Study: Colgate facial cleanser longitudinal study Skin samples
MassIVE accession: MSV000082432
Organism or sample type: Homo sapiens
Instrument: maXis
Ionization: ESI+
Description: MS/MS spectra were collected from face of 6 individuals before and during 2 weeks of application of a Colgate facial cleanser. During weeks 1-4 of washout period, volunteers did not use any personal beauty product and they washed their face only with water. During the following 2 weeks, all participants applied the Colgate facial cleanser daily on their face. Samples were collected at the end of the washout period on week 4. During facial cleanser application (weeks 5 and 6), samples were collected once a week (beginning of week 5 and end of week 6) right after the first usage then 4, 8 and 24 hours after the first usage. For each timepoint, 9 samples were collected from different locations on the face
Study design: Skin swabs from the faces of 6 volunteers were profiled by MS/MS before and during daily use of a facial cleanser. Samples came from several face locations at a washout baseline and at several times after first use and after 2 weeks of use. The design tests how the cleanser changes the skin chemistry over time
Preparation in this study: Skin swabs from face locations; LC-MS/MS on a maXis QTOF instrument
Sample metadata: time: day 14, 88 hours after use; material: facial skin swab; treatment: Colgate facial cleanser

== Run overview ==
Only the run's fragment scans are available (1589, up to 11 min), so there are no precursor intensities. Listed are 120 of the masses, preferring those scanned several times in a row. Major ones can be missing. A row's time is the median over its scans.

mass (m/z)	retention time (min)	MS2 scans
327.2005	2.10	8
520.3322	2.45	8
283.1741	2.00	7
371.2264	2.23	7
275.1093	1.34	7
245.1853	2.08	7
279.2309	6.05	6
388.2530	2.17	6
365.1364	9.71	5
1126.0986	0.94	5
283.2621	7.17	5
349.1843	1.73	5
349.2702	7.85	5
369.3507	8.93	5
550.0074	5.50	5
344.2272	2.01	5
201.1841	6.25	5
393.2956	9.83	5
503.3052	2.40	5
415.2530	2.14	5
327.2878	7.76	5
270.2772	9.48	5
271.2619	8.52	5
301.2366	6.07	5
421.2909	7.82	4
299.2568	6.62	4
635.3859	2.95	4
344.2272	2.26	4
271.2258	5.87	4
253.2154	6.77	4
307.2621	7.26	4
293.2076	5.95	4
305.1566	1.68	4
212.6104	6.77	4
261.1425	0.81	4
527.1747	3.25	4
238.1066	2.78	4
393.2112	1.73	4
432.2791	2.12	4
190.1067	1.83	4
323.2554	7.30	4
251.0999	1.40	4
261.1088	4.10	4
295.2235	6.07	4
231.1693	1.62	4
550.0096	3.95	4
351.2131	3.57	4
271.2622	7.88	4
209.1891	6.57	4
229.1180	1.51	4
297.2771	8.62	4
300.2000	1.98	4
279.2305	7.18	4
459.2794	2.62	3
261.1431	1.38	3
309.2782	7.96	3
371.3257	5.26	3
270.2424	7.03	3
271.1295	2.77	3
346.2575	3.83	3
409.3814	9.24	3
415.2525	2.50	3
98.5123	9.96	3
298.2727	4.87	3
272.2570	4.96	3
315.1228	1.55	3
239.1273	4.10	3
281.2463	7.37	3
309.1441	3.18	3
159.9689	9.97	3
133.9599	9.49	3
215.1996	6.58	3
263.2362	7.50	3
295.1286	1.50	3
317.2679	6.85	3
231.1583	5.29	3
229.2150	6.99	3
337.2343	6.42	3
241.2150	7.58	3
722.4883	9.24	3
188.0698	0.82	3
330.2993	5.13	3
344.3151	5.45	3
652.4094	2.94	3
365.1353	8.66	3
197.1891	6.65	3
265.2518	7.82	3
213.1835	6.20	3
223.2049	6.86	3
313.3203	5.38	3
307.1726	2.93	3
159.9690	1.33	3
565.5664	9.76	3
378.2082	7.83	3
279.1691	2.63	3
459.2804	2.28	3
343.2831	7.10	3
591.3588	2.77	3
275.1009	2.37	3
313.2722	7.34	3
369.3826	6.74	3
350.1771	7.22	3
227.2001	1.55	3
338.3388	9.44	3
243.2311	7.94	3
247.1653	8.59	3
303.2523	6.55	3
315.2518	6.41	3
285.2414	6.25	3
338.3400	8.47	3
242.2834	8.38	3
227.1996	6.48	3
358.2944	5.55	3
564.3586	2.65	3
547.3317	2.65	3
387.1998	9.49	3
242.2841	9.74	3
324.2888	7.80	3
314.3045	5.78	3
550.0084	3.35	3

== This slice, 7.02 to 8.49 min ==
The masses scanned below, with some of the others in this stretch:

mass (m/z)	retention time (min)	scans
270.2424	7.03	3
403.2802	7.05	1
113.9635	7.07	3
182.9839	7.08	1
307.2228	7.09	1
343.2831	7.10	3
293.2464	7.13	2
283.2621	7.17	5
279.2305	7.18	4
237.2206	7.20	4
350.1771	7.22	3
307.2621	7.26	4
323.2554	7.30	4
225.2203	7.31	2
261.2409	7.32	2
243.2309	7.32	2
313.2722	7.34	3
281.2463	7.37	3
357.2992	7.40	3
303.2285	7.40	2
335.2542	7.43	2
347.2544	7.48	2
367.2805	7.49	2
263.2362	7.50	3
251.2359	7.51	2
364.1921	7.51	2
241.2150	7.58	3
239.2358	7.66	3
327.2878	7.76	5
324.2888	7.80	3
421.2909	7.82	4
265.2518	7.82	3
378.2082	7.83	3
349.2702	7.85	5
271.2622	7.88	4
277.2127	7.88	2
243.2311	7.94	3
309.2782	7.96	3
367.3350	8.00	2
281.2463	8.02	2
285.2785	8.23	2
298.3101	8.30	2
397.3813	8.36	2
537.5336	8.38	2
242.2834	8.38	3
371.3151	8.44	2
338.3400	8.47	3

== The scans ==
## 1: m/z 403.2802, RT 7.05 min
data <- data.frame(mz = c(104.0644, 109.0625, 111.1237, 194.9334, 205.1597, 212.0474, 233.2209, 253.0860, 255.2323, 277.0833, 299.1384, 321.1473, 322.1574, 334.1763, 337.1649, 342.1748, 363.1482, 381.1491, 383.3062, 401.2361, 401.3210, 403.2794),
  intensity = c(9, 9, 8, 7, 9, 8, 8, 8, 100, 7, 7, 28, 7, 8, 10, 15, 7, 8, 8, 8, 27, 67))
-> Tentatively the lipid MG 20:3 (C23H40O4, [M+Na]+). This ion alone may not settle the call. Estimated probability 0.53.
Peaks: m/z 403.2794 C23H40NaO4+ (precursor) | m/z 255.2323 C16H31O2+ | m/z 205.1597 C14H21O+ | m/z 109.0625 C5H10NaO+

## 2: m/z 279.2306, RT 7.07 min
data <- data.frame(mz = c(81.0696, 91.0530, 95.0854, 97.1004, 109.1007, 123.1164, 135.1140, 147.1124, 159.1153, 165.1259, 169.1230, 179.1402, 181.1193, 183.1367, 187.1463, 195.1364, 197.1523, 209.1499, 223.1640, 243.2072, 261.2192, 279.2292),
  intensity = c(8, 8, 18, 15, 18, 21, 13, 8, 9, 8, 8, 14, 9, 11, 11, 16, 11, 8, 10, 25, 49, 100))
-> The ion is C18H31O2+. Estimated probability 1.00.
Peaks: m/z 279.2292 C18H31O2+ (precursor) | m/z 261.2192 C18H29O+ (H2O lost) | m/z 197.1523 C12H21O2+ (C6H10 lost) | m/z 195.1364 C12H19O2+ (C6H12 lost) | m/z 183.1367 C11H19O2+ (C7H12 lost) | m/z 169.1230 C10H17O2+ | m/z 165.1259 C11H17O+ | m/z 123.1164 C9H15+ | m/z 109.1007 C8H13+ | m/z 97.1004 C7H13+ | m/z 95.0854 C7H11+ | m/z 91.0530 C7H7+ | m/z 81.0696 C6H9+

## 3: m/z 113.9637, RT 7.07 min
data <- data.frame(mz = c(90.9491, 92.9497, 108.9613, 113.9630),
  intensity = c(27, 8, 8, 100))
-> Reads as inorganic or metal-containing ion. A better scan would help confirm this. Estimated probability 0.75.

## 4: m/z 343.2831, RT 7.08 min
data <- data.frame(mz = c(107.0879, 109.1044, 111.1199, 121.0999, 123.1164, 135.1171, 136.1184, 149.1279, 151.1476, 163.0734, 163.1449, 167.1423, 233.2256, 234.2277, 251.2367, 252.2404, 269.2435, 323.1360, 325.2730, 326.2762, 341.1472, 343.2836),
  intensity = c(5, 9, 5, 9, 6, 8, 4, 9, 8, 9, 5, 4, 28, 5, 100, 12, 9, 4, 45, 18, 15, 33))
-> Likely formula C20H38O4 ([M+H]+, ion C20H39O4+). Estimated probability 0.94. Class: Glycerolipids.
Peaks: m/z 343.2836 C20H39O4+ (precursor) | m/z 325.2730 C20H37O3+ (H2O lost) | m/z 251.2367 C17H31O+ (C3H8O3 lost) | m/z 233.2256 C17H29+ | m/z 167.1423 C11H19O+ | m/z 151.1476 C11H19+ | m/z 135.1171 C10H15+ | m/z 123.1164 C9H15+ | m/z 121.0999 C9H13+

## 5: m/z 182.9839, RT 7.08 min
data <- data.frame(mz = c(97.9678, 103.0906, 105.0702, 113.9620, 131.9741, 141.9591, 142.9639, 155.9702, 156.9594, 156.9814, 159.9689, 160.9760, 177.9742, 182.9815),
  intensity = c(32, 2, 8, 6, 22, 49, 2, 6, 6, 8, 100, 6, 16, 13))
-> Reads as inorganic or metal-containing ion. Estimated probability 0.80.

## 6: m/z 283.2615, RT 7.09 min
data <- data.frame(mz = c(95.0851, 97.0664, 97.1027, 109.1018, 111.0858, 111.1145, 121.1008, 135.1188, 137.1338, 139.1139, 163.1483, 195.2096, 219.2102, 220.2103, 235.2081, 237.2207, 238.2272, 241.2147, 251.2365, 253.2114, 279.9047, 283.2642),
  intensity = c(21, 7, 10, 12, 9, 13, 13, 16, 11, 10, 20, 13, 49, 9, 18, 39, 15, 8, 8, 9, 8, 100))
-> Likely the lipid FA 16:1 ethyl ester (C18H34O2, [M+H]+). Estimated probability 0.75.
Peaks: m/z 283.2642 C18H35O2+ (precursor) | m/z 251.2365 C17H31O+ (CH4O lost) | m/z 241.2147 C15H29O2+ (C3H6 lost) | m/z 237.2207 C16H29O+ (C2H6O lost) | m/z 219.2102 C16H27+ | m/z 195.2096 C14H27+ (C4H8O2 lost) | m/z 121.1008 C9H13+ | m/z 109.1018 C8H13+ | m/z 95.0851 C7H11+

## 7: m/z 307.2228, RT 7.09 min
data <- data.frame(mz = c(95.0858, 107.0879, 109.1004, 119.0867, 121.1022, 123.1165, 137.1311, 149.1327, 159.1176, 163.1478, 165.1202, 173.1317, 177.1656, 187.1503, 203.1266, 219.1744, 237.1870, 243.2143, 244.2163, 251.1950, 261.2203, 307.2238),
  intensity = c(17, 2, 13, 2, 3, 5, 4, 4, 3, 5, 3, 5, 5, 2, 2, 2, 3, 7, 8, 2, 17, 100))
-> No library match. Formula: undetermined. Low-mass fragments fit 159.1176 C12H15+, 149.1327 C11H17+, 123.1165 C9H15+, 121.1022 C9H13+, 95.0858 C7H11+.

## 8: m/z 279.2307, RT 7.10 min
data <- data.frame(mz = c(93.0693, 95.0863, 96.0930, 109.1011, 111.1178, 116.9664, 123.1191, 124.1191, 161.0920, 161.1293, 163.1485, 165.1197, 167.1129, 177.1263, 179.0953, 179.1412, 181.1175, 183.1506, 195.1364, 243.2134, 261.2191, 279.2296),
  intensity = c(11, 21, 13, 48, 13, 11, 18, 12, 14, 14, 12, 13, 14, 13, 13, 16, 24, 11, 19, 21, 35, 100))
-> The ion is C18H31O2+.

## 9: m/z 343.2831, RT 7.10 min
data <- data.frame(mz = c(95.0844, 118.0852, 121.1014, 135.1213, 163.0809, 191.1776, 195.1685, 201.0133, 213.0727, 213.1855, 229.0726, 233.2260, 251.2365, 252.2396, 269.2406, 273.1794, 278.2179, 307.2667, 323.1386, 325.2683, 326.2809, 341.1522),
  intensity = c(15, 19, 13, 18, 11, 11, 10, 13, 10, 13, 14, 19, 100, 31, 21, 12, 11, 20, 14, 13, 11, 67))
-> Tentatively the lipid MG 17:1 (C20H38O4, [M+H]+).

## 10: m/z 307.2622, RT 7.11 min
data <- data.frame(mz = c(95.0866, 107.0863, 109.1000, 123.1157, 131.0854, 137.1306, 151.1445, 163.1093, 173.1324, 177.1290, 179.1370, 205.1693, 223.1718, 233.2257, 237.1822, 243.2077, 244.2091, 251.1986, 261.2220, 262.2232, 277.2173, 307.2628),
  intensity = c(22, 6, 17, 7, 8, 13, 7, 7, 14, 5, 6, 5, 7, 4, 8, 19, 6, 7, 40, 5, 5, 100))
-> Tentatively the lipid FA 18:3 ethyl ester (C20H34O2, [M+H]+). A better scan would help confirm this. Estimated probability 0.54.
Peaks: m/z 307.2628 C20H35O2+ (precursor) | m/z 277.2173 C18H29O2+ (C2H6 lost) | m/z 261.2220 C18H29O+ (C2H6O lost) | m/z 251.1986 C16H27O2+ (C4H8 lost) | m/z 233.2257 C17H29+ (C3H6O2 lost) | m/z 131.0854 C10H11+ | m/z 123.1157 C9H15+ | m/z 109.1000 C8H13+ | m/z 107.0863 C8H11+ | m/z 95.0866 C7H11+

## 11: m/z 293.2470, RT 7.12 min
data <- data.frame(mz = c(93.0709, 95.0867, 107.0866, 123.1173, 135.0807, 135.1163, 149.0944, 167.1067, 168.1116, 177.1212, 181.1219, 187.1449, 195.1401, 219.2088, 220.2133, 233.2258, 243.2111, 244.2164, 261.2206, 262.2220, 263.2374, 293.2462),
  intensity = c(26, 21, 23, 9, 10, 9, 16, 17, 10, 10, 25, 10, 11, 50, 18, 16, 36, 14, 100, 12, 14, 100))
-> The ion is C19H33O2+. Estimated probability 0.99. Class: Fatty Acyls.
Peaks: m/z 293.2462 C19H33O2+ (precursor) | m/z 263.2374 C18H31O+ (CH2O lost) | m/z 261.2206 C18H29O+ (CH4O lost) | m/z 243.2111 C18H27+ | m/z 233.2258 C17H29+ (C2H4O2 lost) | m/z 219.2088 C16H27+ (C3H6O2 lost) | m/z 181.1219 C11H17O2+ | m/z 167.1067 C10H15O2+ | m/z 135.1163 C10H15+ | m/z 135.0807 C9H11O+ | m/z 123.1173 C9H15+ | m/z 107.0866 C8H11+ | m/z 93.0709 C7H9+

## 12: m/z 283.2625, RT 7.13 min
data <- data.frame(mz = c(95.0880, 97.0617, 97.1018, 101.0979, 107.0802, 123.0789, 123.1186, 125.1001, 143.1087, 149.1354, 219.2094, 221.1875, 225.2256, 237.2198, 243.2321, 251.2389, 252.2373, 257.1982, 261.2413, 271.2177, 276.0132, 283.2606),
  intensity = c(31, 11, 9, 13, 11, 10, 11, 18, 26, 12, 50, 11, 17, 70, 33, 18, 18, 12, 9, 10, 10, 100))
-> Tentatively the lipid FA 16:1 ethyl ester (C18H34O2, [M+H]+).

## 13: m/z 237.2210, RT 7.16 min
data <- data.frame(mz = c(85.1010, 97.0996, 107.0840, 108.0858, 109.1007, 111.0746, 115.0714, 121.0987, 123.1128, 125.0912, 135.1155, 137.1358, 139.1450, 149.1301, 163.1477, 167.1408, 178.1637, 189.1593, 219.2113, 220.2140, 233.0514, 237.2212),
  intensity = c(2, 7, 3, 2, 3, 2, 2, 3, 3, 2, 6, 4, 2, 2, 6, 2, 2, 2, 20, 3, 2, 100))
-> The ion is C16H29O+. May be an in-source fragment. Estimated probability 1.00.
Peaks: m/z 237.2212 C16H29O+ (precursor) | m/z 219.2113 C16H27+ (H2O lost) | m/z 163.1477 C12H19+ (C4H10O lost) | m/z 135.1155 C10H15+ | m/z 109.1007 C8H13+ | m/z 85.1010 C6H13+

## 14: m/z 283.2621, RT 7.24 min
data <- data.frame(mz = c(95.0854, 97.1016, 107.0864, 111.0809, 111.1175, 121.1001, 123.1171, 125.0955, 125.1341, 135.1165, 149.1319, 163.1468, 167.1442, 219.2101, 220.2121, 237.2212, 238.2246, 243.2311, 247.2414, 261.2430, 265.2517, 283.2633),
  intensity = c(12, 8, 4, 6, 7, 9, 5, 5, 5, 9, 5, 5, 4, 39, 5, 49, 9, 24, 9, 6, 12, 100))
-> The ion is C18H35O2+. Estimated probability 1.00.
Peaks: m/z 283.2633 C18H35O2+ (precursor) | m/z 265.2517 C18H33O+ (H2O lost) | m/z 247.2414 C18H31+ (2 H2O lost) | m/z 243.2311 C15H31O2+ (C3H4 lost) | m/z 237.2212 C16H29O+ (C2H6O lost) | m/z 219.2101 C16H27+ | m/z 149.1319 C11H17+ | m/z 135.1165 C10H15+ | m/z 125.0955 C8H13O+ | m/z 123.1171 C9H15+ | m/z 121.1001 C9H13+ | m/z 111.1175 C8H15+ | m/z 111.0809 C7H11O+ | m/z 107.0864 C8H11+ | m/z 97.1016 C7H13+ | m/z 95.0854 C7H11+

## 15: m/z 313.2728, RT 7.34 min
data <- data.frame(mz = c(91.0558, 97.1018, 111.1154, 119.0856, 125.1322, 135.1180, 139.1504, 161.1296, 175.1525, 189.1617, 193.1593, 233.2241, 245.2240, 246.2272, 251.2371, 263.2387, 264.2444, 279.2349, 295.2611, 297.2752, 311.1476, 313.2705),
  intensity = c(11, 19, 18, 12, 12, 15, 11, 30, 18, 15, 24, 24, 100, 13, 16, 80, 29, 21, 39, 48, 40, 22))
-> The ion is C19H37O3+. Estimated probability 0.99.
Peaks: m/z 313.2705 C19H37O3+ (precursor) | m/z 295.2611 C19H35O2+ (H2O lost) | m/z 263.2387 C18H31O+ | m/z 251.2371 C17H31O+ (C2H6O2 lost) | m/z 245.2240 C18H29+ | m/z 233.2241 C17H29+ | m/z 125.1322 C9H17+ | m/z 119.0856 C9H11+ | m/z 111.1154 C8H15+ | m/z 97.1018 C7H13+

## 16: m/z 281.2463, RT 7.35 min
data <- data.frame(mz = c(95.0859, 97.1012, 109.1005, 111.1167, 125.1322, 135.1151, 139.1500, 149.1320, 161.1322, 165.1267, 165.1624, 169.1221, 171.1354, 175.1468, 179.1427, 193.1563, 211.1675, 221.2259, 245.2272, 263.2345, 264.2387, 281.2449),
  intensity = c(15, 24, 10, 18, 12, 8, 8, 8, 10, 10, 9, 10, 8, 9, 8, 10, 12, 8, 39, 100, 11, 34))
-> The ion is C18H33O2+. Estimated probability 1.00.
Peaks: m/z 281.2449 C18H33O2+ (precursor) | m/z 263.2345 C18H31O+ (H2O lost) | m/z 245.2272 C18H29+ (2 H2O lost) | m/z 221.2259 C16H29+ (C2H4O2 lost) | m/z 211.1675 C13H23O2+ (C5H10 lost) | m/z 179.1427 C12H19O+ | m/z 169.1221 C10H17O2+ | m/z 165.1624 C12H21+ | m/z 165.1267 C11H17O+ | m/z 149.1320 C11H17+ | m/z 125.1322 C9H17+ | m/z 111.1167 C8H15+ | m/z 109.1005 C8H13+ | m/z 97.1012 C7H13+ | m/z 95.0859 C7H11+

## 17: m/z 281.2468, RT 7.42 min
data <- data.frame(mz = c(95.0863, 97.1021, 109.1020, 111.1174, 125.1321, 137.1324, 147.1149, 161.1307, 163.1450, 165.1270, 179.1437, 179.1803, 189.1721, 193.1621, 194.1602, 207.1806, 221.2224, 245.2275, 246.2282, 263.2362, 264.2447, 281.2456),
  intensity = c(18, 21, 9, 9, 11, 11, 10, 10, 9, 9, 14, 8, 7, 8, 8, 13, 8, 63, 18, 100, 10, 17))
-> The ion is C18H33O2+. Estimated probability 1.00. Class: Fatty Acyls.
Peaks: m/z 281.2456 C18H33O2+ (precursor) | m/z 263.2362 C18H31O+ (H2O lost) | m/z 245.2275 C18H29+ (2 H2O lost) | m/z 179.1803 C13H23+ | m/z 179.1437 C12H19O+ | m/z 165.1270 C11H17O+ | m/z 137.1324 C10H17+ | m/z 125.1321 C9H17+ | m/z 111.1174 C8H15+ | m/z 109.1020 C8H13+ | m/z 97.1021 C7H13+ | m/z 95.0863 C7H11+

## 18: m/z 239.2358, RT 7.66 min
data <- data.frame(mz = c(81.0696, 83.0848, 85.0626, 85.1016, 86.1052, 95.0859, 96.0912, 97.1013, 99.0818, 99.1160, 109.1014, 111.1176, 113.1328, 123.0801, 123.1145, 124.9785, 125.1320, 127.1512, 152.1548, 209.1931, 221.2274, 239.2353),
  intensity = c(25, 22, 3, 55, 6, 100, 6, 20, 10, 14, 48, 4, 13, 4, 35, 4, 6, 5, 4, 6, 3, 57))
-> The ion is C16H31O+. Estimated probability 1.00. Class: Fatty Acyls.
Peaks: m/z 239.2353 C16H31O+ (precursor) | m/z 125.1320 C9H17+ | m/z 113.1328 C8H17+ | m/z 109.1014 C8H13+ | m/z 99.1160 C7H15+ | m/z 97.1013 C7H13+ | m/z 95.0859 C7H11+ | m/z 85.1016 C6H13+ | m/z 83.0848 C6H11+ | m/z 81.0696 C6H9+

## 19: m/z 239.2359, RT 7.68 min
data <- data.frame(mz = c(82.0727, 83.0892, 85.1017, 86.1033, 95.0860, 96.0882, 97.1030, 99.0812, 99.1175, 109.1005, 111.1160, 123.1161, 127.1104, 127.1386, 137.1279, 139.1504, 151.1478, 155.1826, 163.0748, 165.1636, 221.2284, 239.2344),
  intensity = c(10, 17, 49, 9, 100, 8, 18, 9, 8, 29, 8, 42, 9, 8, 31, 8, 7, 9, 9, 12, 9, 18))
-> The ion is C16H31O+. Estimated probability 1.00. Class: Fatty Acyls.
Peaks: m/z 239.2344 C16H31O+ (precursor) | m/z 165.1636 C12H21+ (C4H10O lost) | m/z 151.1478 C11H19+ (C5H12O lost) | m/z 127.1104 C8H15O+ | m/z 123.1161 C9H15+ | m/z 111.1160 C8H15+ | m/z 109.1005 C8H13+ | m/z 99.1175 C7H15+ | m/z 99.0812 C6H11O+ | m/z 95.0860 C7H11+ | m/z 85.1017 C6H13+

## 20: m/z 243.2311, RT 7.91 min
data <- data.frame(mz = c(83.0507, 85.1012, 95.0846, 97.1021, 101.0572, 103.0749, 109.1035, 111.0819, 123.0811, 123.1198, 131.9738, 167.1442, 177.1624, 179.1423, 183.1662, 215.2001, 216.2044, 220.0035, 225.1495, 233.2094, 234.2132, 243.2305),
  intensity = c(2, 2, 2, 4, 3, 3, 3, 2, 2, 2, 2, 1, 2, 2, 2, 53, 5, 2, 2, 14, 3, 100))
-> Likely formula C15H30O2 ([M+H]+, ion C15H31O2+). Estimated probability 0.95. Class: Fatty Acyls.
Candidates for C15H30O2 [M+H]+, with the chance of each: Ethyl tridecanoate, CCCCCCCCCCCCC(=O)OCC, p=36% | none of these, p=64%
Peaks: m/z 243.2305 C15H31O2+ (precursor) | m/z 215.2001 C13H27O2+ (C2H4 lost) | m/z 103.0749 C5H11O2+ | m/z 97.1021 C7H13+

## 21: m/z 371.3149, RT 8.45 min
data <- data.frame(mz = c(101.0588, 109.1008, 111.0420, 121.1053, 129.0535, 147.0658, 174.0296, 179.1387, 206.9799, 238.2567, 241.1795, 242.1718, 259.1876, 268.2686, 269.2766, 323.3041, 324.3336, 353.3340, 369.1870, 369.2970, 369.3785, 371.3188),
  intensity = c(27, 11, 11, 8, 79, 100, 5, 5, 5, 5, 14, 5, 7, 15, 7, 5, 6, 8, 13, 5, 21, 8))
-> The ion is C22H43O4+. Estimated probability 0.99.
Peaks: m/z 371.3188 C22H43O4+ (precursor) | m/z 241.1795 C14H25O3+ | m/z 147.0658 C6H11O4+ | m/z 129.0535 C6H9O3+ | m/z 109.1008 C8H13+ | m/z 101.0588 C5H9O2+

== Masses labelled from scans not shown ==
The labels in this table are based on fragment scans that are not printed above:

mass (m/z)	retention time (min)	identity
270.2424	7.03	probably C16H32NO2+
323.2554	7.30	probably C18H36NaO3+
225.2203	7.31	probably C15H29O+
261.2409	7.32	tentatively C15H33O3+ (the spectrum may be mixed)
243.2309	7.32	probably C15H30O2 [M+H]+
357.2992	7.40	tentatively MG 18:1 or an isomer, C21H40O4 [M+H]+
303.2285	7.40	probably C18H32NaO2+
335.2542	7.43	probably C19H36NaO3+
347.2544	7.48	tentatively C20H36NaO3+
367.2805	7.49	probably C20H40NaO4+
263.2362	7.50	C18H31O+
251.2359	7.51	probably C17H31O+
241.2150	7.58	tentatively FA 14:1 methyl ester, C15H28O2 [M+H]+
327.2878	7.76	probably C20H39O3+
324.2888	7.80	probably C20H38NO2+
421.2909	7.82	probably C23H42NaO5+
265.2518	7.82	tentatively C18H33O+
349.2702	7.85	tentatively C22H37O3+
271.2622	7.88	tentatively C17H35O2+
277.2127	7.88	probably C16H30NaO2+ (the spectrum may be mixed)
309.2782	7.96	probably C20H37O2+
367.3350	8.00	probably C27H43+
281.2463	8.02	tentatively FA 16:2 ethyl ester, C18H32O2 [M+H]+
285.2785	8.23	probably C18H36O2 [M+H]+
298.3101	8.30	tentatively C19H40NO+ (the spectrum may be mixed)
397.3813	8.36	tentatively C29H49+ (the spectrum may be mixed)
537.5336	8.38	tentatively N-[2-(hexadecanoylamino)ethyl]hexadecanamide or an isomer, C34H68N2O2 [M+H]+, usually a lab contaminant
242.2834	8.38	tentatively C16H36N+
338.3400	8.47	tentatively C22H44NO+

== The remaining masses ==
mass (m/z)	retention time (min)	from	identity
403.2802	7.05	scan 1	tentatively MG 20:3, C23H40O4 [M+Na]+
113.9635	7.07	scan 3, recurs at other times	probably an inorganic or metal-containing ion (perhaps background, or a peak's tail)
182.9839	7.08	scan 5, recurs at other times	probably an inorganic or metal-containing ion (perhaps background, or a peak's tail)
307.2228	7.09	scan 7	no label
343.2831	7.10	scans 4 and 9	tentatively MG 17:1, C20H38O4 [M+H]+
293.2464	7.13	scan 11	C19H33O2+
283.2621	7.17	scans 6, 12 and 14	likely FA 16:1 ethyl ester, C18H34O2 [M+H]+
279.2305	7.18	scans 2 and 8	C18H31O2+
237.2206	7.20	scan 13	C16H29O+
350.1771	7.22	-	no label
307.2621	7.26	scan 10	tentatively FA 18:3 ethyl ester, C20H34O2 [M+H]+
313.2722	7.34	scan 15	C19H37O3+
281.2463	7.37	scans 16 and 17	C18H33O2+
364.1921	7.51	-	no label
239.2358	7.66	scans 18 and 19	C16H31O+
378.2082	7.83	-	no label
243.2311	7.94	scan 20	probably C15H30O2 [M+H]+
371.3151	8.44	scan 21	C22H43O4+